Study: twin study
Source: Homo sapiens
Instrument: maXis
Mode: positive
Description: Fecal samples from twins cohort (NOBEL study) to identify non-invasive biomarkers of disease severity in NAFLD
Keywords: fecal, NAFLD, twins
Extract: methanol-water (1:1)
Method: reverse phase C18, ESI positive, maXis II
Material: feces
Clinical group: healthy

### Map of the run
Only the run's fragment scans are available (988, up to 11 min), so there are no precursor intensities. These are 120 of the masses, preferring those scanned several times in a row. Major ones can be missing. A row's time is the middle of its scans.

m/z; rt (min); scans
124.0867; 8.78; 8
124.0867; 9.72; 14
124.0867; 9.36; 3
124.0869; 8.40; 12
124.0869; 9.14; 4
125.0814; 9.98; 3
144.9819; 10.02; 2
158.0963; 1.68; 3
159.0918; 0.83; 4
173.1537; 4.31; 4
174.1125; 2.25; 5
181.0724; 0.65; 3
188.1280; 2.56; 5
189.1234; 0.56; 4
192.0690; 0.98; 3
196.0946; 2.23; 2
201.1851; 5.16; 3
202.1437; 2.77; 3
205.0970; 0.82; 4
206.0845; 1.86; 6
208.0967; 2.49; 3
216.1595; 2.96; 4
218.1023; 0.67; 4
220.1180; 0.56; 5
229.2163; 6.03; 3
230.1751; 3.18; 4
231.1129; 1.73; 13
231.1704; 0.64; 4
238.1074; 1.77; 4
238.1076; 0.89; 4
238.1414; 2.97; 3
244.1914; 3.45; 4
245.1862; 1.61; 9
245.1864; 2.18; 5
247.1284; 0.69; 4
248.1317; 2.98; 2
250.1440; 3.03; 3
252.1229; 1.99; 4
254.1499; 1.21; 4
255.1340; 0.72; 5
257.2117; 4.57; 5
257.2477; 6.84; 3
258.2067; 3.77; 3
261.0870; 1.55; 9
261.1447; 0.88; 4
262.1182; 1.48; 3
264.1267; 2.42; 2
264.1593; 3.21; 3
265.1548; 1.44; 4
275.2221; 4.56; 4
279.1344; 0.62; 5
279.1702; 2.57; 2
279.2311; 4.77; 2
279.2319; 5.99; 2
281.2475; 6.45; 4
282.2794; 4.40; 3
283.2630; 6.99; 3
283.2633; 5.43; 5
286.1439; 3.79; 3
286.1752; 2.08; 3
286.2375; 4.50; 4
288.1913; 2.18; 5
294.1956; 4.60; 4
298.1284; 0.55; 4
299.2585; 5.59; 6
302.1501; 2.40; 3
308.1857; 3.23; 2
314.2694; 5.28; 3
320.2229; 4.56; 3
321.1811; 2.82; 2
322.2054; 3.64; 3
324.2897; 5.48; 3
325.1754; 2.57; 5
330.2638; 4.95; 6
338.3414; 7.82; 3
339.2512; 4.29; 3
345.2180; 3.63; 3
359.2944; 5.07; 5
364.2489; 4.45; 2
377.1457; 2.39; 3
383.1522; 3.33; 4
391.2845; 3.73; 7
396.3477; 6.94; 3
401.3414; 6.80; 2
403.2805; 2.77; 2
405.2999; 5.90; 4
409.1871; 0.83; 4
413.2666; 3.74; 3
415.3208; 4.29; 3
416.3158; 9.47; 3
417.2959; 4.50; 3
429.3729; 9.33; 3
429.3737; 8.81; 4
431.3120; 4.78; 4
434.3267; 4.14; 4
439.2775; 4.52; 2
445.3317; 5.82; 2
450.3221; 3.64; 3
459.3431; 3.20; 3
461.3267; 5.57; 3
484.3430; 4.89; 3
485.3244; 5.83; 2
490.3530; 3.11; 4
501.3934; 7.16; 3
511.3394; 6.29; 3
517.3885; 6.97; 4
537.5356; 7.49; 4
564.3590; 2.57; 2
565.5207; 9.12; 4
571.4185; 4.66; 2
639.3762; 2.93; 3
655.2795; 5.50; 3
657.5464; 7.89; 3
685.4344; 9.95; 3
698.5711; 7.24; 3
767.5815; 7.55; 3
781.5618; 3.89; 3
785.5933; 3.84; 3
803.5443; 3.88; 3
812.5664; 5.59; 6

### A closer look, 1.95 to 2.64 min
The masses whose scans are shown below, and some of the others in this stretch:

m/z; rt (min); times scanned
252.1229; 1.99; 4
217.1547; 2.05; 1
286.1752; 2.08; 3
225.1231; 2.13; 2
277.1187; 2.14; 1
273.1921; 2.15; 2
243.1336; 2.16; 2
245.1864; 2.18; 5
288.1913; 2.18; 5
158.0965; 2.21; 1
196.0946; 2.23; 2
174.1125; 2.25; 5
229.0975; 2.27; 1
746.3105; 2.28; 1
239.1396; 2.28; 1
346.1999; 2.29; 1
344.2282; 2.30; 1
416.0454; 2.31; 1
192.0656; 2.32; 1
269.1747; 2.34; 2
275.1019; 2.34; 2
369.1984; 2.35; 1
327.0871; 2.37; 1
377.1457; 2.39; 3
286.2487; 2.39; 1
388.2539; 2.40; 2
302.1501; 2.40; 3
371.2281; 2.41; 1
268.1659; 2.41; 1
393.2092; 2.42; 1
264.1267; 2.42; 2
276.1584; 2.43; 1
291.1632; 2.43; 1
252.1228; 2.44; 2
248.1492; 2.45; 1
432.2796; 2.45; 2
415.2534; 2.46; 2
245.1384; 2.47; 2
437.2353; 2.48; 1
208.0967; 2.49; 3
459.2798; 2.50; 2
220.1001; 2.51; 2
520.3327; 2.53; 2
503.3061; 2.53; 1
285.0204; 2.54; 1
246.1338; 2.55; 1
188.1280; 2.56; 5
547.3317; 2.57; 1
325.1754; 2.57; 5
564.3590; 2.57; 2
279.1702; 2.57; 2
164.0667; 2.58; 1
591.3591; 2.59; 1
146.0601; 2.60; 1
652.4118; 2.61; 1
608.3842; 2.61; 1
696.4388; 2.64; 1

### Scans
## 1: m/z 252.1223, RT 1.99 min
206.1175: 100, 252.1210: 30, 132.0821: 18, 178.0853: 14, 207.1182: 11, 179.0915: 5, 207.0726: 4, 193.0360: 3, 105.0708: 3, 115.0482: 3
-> Ion C13H18NO4+, likely [M+H]+ of C13H17NO4; structure open. A better scan would help confirm this.
Annotated peaks:
  178.0853 C10H12NO2+ (C3H6O2 lost)
  206.1175 C12H16NO2+ (CH2O2 lost)
  252.1210 C13H18NO4+ (precursor)

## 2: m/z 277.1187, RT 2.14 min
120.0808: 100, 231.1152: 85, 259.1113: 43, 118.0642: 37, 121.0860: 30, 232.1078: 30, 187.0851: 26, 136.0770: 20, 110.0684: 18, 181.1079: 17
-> Ion C14H17N2O4+, likely [M+H]+ of C14H16N2O4; structure open.

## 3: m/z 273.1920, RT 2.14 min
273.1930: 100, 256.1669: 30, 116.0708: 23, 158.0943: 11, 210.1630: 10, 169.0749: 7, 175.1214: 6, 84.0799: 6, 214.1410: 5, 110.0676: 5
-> Ion C12H25N4O3+, likely [M+H]+ of C12H24N4O3; structure open.

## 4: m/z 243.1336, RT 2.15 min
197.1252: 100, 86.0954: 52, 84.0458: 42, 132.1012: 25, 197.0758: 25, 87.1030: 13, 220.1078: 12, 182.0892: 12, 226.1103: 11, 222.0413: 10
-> Ion C11H19N2O4+, likely [M+H]+ of C11H18N2O4; structure open.

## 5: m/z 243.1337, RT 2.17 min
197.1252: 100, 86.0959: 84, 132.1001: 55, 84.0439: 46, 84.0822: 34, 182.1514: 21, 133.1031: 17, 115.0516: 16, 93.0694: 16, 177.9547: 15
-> Ion C11H19N2O4+, likely [M+H]+ of C11H18N2O4; structure open.

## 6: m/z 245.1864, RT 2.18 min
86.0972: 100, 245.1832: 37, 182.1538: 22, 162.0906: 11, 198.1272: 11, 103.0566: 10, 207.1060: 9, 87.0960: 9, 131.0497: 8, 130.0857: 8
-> Ion C12H25N2O3+, likely [M+H]+ of C12H24N2O3; structure open. Class: Carboxylic acids and derivatives.
Possible structures for C12H24N2O3 [M+H]+ (probability):
  Leucylleucine, CC(C)CC(N)C(=O)NC(CC(C)C)C(=O)O (0.07)
  H-Leu-Ile-OH, CCC(C)C(NC(=O)C(N)CC(C)C)C(=O)O (0.04)
  something else (0.89)
Annotated peaks:
  86.0972 C5H12N+
  130.0857 C6H12NO2+
  131.0497 C9H7O+
  182.1538 C11H20NO+ (CH5NO2 lost)
  245.1832 C12H25N2O3+ (precursor)

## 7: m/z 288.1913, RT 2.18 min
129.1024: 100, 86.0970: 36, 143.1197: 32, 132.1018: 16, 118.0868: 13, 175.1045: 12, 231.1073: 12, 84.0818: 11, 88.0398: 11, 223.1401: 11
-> Best ion formula, uncertain: C13H26N3O4+. Class: Carboxylic acids and derivatives.
Possible structures for C13H25N3O4 [M+H]+ (probability):
  Gly-Ile-Val, CCC(C)C(NC(=O)CN)C(=O)NC(C(=O)O)C(C)C (0.15)
  Gly-Val-Ile, CCC(C)C(NC(=O)C(NC(=O)CN)C(C)C)C(=O)O (0.12)
  Gly-Val-Leu, CC(C)CC(NC(=O)C(NC(=O)CN)C(C)C)C(=O)O (0.08)
  Gly-Leu-Val, CC(C)CC(NC(=O)CN)C(=O)NC(C(=O)O)C(C)C (0.04)
  something else (0.61)
Annotated peaks:
  86.0970 C5H12N+
  88.0398 C3H6NO2+
  118.0868 C5H12NO2+
  129.1024 C6H13N2O+
  132.1018 C6H14NO2+

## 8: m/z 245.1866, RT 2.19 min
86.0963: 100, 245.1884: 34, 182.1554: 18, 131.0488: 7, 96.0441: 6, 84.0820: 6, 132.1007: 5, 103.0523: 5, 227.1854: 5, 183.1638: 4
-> Ion C12H25N2O3+, likely [M+H]+ of C12H24N2O3; structure open. Class: Carboxylic acids and derivatives.
Possible structures for C12H24N2O3 [M+H]+ (probability):
  Leucylleucine, CC(C)CC(N)C(=O)NC(CC(C)C)C(=O)O (0.20)
  H-Leu-Ile-OH, CCC(C)C(NC(=O)C(N)CC(C)C)C(=O)O (0.04)
  something else (0.76)
Annotated peaks:
  86.0963 C5H12N+
  96.0441 C5H6NO+
  131.0488 C9H7O+
  245.1884 C12H25N2O3+ (precursor)

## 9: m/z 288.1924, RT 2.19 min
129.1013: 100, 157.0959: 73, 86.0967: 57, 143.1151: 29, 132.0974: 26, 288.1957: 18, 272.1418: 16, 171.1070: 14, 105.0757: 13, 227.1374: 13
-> Best ion formula, uncertain: C13H26N3O4+. A better scan would help confirm this.

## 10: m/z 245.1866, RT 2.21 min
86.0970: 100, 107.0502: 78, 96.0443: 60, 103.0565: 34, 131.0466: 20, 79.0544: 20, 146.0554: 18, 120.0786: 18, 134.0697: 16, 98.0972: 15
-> Composition C12H25N2O3+; not identified further. A better scan would help confirm this.

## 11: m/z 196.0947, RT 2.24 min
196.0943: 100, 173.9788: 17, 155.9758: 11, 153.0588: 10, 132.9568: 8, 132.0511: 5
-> Composition C8H15NNaO3+; not identified further. This ion alone may not settle the call.

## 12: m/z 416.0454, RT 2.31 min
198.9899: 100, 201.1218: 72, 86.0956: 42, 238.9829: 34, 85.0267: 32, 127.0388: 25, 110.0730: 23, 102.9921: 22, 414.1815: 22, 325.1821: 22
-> Small ions: 127.0388 C6H7O3+.

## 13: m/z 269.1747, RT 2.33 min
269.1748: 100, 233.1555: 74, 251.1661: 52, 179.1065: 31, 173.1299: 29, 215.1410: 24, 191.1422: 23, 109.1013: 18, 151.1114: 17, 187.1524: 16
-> Small ions: 151.1114 C10H15O+, 109.1013 C8H13+.

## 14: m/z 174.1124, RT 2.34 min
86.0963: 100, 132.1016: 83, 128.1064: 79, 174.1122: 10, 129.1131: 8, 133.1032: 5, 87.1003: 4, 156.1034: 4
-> Neutral formula C8H15NO3 ([M+H]+); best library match N-acetyl-l-leucine, SMILES CC(=O)NC(CC(C)C)C(=O)O. A positional isomer or stereoisomer could give the same spectrum. Class: Carboxylic acids and derivatives.
Annotated peaks:
  86.0963 C5H12N+ (C3H4O3 lost)
  128.1064 C7H14NO+ (CH2O2 lost)
  132.1016 C6H14NO2+ (C2H2O lost)
  174.1122 C8H16NO3+ (precursor)

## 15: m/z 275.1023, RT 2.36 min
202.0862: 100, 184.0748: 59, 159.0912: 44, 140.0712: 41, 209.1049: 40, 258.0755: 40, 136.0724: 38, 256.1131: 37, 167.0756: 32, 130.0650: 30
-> Losses from the precursor: NH3 to 258.0755. Small ions: 159.0912 C10H11N2+, 130.0650 C9H8N+. Often a marker: 159.0912 (tryptophan immonium), 130.0650 (indole methylene); isomers are possible.

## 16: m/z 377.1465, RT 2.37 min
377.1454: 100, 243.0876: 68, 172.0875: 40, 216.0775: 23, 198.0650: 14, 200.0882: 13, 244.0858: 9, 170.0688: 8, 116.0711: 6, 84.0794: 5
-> Likely Riboflavin, Cc1cc2nc3c(=O)[nH]c(=O)nc-3n(CC(O)C(O)C(O)CO)c2cc1C (C17H20N4O6, [M+H]+). Class: Pteridines and derivatives.
Possible structures for C17H20N4O6 [M+H]+ (probability):
  Riboflavin, Cc1cc2nc3c(=O)[nH]c(=O)nc-3n(CC(O)C(O)C(O)CO)c2cc1C (0.81)
  Cc1cc2nc3[nH]c(=O)n(CC(O)C(O)C(O)CO)c(=O)c3nc2cc1C (0.06)
  Cc1ccc2c(nc3c(=O)[nH]c(=O)nc-3n2CC(O)C(O)C(O)CO)c1C (0.04)
  something else (0.09)
Annotated peaks:
  116.0711 C5H10NO2+
  170.0688 C7H10N2O3+•
  172.0875 C10H10N3+
  200.0882 C4H14N3O6+
  216.0775 C11H10N3O2+
  243.0876 C12H11N4O2+
  377.1454 C17H21N4O6+ (precursor)

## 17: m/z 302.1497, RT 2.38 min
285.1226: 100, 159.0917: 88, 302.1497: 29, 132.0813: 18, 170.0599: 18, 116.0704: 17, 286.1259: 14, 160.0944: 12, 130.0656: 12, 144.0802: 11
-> Formula C16H19N3O3, ion [M+H]+. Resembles trp-pro (NC(Cc1c[nH]c2ccccc12)C(=O)N1CCCC1C(=O)O) but not peak for peak; possibly an isomer. Belongs to Organic acids and derivatives / Carboxylic acids and derivatives.
Annotated peaks:
  132.0813 C9H10N+
  144.0802 C10H10N+
  159.0917 C10H11N2+
  170.0599 C11H8NO+
  285.1226 C16H17N2O3+ (NH3 lost)
  302.1497 C16H20N3O3+ (precursor)

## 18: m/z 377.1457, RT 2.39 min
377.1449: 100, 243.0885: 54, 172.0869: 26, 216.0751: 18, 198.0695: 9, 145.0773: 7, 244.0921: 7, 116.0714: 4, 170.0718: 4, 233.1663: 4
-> Likely Riboflavin, Cc1cc2nc3c(=O)[nH]c(=O)nc-3n(CC(O)C(O)C(O)CO)c2cc1C (C17H20N4O6, [M+H]+). Class: Pteridines and derivatives.
Possible structures for C17H20N4O6 [M+H]+ (probability):
  Riboflavin, Cc1cc2nc3c(=O)[nH]c(=O)nc-3n(CC(O)C(O)C(O)CO)c2cc1C (0.85)
  something else (0.15)
Annotated peaks:
  116.0714 C5H10NO2+
  170.0718 C10H8N3+
  172.0869 C10H10N3+
  377.1449 C17H21N4O6+ (precursor)

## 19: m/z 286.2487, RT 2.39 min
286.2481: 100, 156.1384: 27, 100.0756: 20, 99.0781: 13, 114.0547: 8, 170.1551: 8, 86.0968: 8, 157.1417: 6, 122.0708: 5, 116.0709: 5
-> Small ions: 156.1384 C9H18NO+, 116.0709 C5H10NO2+, 114.0547 C5H8NO2+, 100.0756 C5H10NO+, 86.0968 C5H12N+. Often a marker: 86.0968 (leucine or isoleucine immonium); isomers are possible.

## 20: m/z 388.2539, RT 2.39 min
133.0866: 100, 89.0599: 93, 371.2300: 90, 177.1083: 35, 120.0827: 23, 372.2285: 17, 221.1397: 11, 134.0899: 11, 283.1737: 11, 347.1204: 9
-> Best ion formula, uncertain: C16H38NO9+. A better scan would help confirm this.

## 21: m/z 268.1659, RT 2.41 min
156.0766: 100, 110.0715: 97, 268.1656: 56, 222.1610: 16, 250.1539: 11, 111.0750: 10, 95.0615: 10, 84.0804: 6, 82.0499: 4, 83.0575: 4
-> Ion C13H22N3O3+, likely [M+H]+ of C13H21N3O3; structure open. Class: Carboxylic acids and derivatives.
Possible structures for C13H21N3O3 [M+H]+ (probability):
  2-(heptanoylamino)-3-(1H-imidazol-5-yl)propanoic acid, CCCCCCC(=O)NC(Cc1cnc[nH]1)C(=O)O (in silico) (0.10)
  His-C7:0, CCCCCCC(=O)NC(Cc1ncc[nH]1)C(=O)O (0.09)
  something else (0.81)
Annotated peaks:
  84.0804 C5H10N+
  110.0715 C5H8N3+
  156.0766 C6H10N3O2+
  222.1610 C12H20N3O+ (CH2O2 lost)
  268.1656 C13H22N3O3+ (precursor)

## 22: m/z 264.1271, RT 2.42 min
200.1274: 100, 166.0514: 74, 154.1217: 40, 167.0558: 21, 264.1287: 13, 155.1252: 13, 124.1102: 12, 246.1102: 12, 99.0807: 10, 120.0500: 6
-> Ion C11H22NO4S+, likely [M+H]+ of C11H21NO4S; structure open. Class: Carboxylic acids and derivatives.
Possible structures for C11H21NO4S [M+H]+ (probability):
  CC(C)CCC(=O)NC(CCS(C)=O)C(=O)O (in silico) (0.12)
  2-(hexanoylamino)-4-methylsulfinylbutanoic acid, CCCCCC(=O)NC(CCS(C)=O)C(=O)O (in silico) (0.07)
  something else (0.81)
Annotated peaks:
  99.0807 C6H11O+
  154.1217 C9H16NO+
  200.1274 C10H18NO3+ (CH4OS lost)
  264.1287 C11H22NO4S+ (precursor)

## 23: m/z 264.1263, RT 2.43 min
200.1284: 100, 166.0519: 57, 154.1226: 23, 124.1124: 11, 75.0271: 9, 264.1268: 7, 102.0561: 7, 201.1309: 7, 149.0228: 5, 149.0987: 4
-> Ion C11H22NO4S+, likely [M+H]+ of C11H21NO4S; structure open. A better scan would help confirm this.
Possible structures for C11H21NO4S [M+H]+ (probability):
  CC(C)CCC(=O)NC(CCS(C)=O)C(=O)O (in silico) (0.08)
  2-(hexanoylamino)-4-methylsulfinylbutanoic acid, CCCCCC(=O)NC(CCS(C)=O)C(=O)O (in silico) (0.05)
  something else (0.87)
Annotated peaks:
  75.0271 C3H7S+
  124.1124 C8H14N+
  149.0987 C7H17OS+
  154.1226 C9H16NO+
  200.1284 C10H18NO3+ (CH4OS lost)
  264.1268 C11H22NO4S+ (precursor)

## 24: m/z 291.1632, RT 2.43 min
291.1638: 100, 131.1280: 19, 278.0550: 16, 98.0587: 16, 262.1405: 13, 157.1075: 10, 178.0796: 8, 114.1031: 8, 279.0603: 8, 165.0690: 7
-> No annotation.

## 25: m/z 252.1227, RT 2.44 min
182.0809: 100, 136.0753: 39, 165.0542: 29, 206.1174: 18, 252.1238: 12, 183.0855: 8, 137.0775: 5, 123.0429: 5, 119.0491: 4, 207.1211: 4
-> [M+H]+ of Tyr-C4:0 (C13H17NO4); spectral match. CCCC(=O)NC(Cc1ccc(O)cc1)C(=O)O.
Annotated peaks:
  119.0491 C8H7O+
  136.0753 C8H10NO+ tyrosine immonium
  165.0542 C9H9O3+ (C4H9NO lost)
  182.0809 C9H12NO3+ (C4H6O lost)
  206.1174 C12H16NO2+ (CH2O2 lost)
  252.1238 C13H18NO4+ (precursor)

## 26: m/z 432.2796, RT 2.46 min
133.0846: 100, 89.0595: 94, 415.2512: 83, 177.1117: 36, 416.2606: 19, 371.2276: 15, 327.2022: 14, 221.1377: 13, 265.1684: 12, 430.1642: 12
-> Composition C18H42NO10+; not identified further. This ion alone may not settle the call.

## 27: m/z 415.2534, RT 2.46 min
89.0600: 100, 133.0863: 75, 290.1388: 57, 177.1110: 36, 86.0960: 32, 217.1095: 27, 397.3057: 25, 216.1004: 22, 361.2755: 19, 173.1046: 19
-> Small ions: 133.0863 C6H13O3+, 89.0600 C4H9O2+, 86.0960 C5H12N+. Often a marker: 133.0863 (polyethylene glycol unit), 89.0600 (polyethylene glycol unit), 86.0960 (leucine or isoleucine immonium); isomers are possible.

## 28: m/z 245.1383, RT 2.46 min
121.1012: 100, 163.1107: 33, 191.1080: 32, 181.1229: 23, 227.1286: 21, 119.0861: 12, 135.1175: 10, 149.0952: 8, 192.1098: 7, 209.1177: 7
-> Composition C12H21O5+; not identified further. This ion alone may not settle the call.
Annotated peaks:
  119.0861 C9H11+
  121.1012 C9H13+
  135.1175 C10H15+
  149.0952 C10H13O+
  181.1229 C11H17O2+ (CH2O2 + H2O lost)
  209.1177 C12H17O3+ (2 H2O lost)
  227.1286 C12H19O4+ (H2O lost)

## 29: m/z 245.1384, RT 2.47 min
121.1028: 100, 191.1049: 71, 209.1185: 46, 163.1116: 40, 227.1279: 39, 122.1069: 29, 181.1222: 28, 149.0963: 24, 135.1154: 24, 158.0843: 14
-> Composition C12H21O5+; not identified further. This ion alone may not settle the call.

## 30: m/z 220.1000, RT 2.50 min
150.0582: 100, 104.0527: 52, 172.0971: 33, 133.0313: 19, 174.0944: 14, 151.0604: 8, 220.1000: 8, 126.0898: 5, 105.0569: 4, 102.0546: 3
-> Neutral formula C9H17NO3S ([M+H]+); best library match Met-C4:0, SMILES CCCC(=O)NC(CCSC)C(=O)O.
Annotated peaks:
  102.0546 C4H8NO2+
  104.0527 C4H10NS+
  133.0313 C5H9O2S+ (C4H9NO lost)
  150.0582 C5H12NO2S+ (C4H6O lost)
  172.0971 C8H14NO3+ (CH4S lost)
  174.0944 C8H16NOS+ (CH2O2 lost)
  220.1000 C9H18NO3S+ (precursor)

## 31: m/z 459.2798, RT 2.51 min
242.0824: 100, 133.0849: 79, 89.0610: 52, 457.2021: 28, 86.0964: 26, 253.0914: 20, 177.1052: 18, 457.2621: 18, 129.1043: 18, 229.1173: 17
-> Small ions: 86.0964 C5H12N+. Often a marker: 86.0964 (leucine or isoleucine immonium); isomers are possible.

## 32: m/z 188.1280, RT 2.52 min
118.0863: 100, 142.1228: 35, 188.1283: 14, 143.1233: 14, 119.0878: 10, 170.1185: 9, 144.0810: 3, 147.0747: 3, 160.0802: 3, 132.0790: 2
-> Ion C9H18NO3+, likely [M+H]+ of C9H17NO3; structure open. A better scan would help confirm this.
Annotated peaks:
  118.0863 C5H12NO2+ (C4H6O lost)
  142.1228 C8H16NO+ (CH2O2 lost)
  170.1185 C9H16NO2+ (H2O lost)
  188.1283 C9H18NO3+ (precursor)

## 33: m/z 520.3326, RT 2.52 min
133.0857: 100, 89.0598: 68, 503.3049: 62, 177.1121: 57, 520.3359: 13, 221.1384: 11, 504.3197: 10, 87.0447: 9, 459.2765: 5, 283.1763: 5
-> Tentative: undecaethylene glycol (C22H46O12, [M+NH4]+), OCCOCCOCCOCCOCCOCCOCCOCCOCCOCCOCCO, or a close isomer. Class: Organooxygen compounds.
Annotated peaks:
  87.0447 C4H7O2+
  89.0598 C4H9O2+
  133.0857 C6H13O3+
  177.1121 C8H17O4+
  221.1384 C10H21O5+
  503.3049 C22H47O12+ (NH3 lost)
  520.3359 C22H50NO12+ (precursor)

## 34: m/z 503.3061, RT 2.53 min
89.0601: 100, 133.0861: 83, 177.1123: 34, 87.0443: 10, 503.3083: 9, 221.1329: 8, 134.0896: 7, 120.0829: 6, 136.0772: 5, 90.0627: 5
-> Appears at about the same time as scan 33, and the two masses fit one molecule, C22H46O12, as [M+NH4]+ there and [M+H]+ here. Best structure, with high confidence: undecaethylene glycol, OCCOCCOCCOCCOCCOCCOCCOCCOCCOCCOCCO (C22H46O12, [M+H]+). Class: Organooxygen compounds.
Possible structures for C22H46O12 [M+H]+ (probability):
  undecaethylene glycol, OCCOCCOCCOCCOCCOCCOCCOCCOCCOCCOCCO (0.92)
  something else (0.08)
Annotated peaks:
  87.0443 C4H7O2+
  89.0601 C4H9O2+
  133.0861 C6H13O3+
  177.1123 C8H17O4+
  221.1329 C17H17+
  503.3083 C22H47O12+ (precursor)

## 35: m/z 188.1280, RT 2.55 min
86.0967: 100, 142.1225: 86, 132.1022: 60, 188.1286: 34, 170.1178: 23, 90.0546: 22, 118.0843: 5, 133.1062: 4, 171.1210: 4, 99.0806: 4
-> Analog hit: N-acetyl-l-leucine | CC(=O)NC(CC(C)C)C(=O)O | [M+H]+ | delta +14.0157 | +CH2. Likely C9H17NO3, observed as [M+H]+. Probably one more CH2 (methylated form or homolog); the site is not known.
Annotated peaks:
  86.0967 C5H12N+
  132.1022 C6H14NO2+ (C3H4O lost)
  142.1225 C8H16NO+ (CH2O2 lost)
  170.1178 C9H16NO2+ (H2O lost)
  188.1286 C9H18NO3+ (precursor)

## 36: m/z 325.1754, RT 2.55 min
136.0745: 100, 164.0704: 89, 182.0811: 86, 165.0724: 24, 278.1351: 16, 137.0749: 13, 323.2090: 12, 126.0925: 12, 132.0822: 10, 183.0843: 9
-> Best ion formula, uncertain: C16H25N2O5+.

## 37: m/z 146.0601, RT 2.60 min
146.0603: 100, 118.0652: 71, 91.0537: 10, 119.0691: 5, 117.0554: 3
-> Composition C9H8NO+; not identified further.
Annotated peaks:
  91.0537 C7H7+ (C2HNO lost)
  118.0652 C8H8N+ (CO lost)
  146.0603 C9H8NO+ (precursor)

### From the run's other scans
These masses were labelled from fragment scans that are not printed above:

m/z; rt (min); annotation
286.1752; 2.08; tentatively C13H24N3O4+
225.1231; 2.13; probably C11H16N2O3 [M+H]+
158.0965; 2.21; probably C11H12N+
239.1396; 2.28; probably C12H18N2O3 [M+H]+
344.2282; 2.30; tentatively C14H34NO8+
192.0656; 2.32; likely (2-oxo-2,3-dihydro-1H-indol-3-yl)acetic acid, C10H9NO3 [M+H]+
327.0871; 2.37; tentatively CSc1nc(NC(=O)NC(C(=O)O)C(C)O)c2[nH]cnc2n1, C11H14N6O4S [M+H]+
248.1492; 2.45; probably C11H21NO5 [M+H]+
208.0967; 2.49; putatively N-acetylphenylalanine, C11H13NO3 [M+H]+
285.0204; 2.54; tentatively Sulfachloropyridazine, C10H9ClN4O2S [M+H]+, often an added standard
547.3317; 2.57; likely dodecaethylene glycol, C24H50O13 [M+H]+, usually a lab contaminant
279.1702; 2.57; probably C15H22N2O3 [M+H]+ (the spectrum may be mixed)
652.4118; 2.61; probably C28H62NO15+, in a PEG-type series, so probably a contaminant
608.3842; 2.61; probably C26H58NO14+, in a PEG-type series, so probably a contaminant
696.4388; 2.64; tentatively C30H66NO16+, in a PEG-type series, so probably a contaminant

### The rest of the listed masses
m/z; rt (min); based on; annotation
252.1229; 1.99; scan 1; probably C13H17NO4 [M+H]+
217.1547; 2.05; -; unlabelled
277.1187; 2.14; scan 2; probably C14H16N2O4 [M+H]+
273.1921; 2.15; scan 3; probably C12H24N4O3 [M+H]+
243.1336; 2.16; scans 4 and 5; probably C11H18N2O4 [M+H]+
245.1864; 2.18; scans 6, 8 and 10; probably C12H24N2O3 [M+H]+
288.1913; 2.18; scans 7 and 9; tentatively C13H26N3O4+
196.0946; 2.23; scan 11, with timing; probably [M+Na]+ of the molecule that gives 174.1125 (putatively N-acetyl-l-leucine or an isomer)
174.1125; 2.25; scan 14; putatively N-acetyl-l-leucine or an isomer, C8H15NO3 [M+H]+
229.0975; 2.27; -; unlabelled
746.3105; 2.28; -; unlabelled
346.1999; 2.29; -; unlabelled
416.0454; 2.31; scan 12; unlabelled
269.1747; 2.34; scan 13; unlabelled
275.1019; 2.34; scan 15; unlabelled
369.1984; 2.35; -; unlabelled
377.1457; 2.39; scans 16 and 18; likely Riboflavin, C17H20N4O6 [M+H]+
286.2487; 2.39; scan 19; unlabelled
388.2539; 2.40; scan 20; tentatively C16H38NO9+
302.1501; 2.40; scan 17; tentatively trp-pro or an isomer, C16H19N3O3 [M+H]+
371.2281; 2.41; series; probably an ethoxylated polymer, one of a series 44.026 Da apart in neutral mass
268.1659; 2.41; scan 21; probably C13H21N3O3 [M+H]+
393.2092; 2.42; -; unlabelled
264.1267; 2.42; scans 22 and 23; probably C11H21NO4S [M+H]+
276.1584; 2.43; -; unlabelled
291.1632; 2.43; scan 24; unlabelled
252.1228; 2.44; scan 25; putatively Tyr-C4:0, C13H17NO4 [M+H]+
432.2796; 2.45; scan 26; probably C18H42NO10+
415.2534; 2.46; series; probably an ethoxylated polymer, one of a series 44.026 Da apart in neutral mass
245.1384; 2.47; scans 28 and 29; probably C12H21O5+
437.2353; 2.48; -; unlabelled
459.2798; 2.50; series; probably an ethoxylated polymer, one of a series 44.026 Da apart in neutral mass
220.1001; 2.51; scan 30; putatively Met-C4:0, C9H17NO3S [M+H]+
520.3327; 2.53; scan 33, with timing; probably [M+NH4]+ of the molecule that gives 503.3061 (undecaethylene glycol), usually a lab contaminant
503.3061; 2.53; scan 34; undecaethylene glycol, C22H46O12 [M+H]+, usually a lab contaminant
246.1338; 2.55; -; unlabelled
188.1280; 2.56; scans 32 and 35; probably C9H17NO3 [M+H]+
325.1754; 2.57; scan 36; tentatively C16H25N2O5+
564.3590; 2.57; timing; probably [M+NH4]+ of the molecule that gives 547.3317 (likely dodecaethylene glycol), usually a lab contaminant
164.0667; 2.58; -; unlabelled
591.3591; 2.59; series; probably an ethoxylated polymer, one of a series 44.026 Da apart in neutral mass
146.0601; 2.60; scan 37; C9H8NO+

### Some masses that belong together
- At 2.25 min, 2 masses probably come from one molecule, putatively N-acetyl-l-leucine or an isomer (C8H15NO3): 174.1125 [M+H]+ and 196.0946 [M+Na]+.
- At 2.53 min, 2 masses probably come from one molecule, undecaethylene glycol (C22H46O12), usually a lab contaminant: 503.3061 [M+H]+ and 520.3327 [M+NH4]+.
- At 2.57 min, 2 masses probably come from one molecule, likely dodecaethylene glycol (C24H50O13), usually a lab contaminant: 547.3317 [M+H]+ and 564.3590 [M+NH4]+.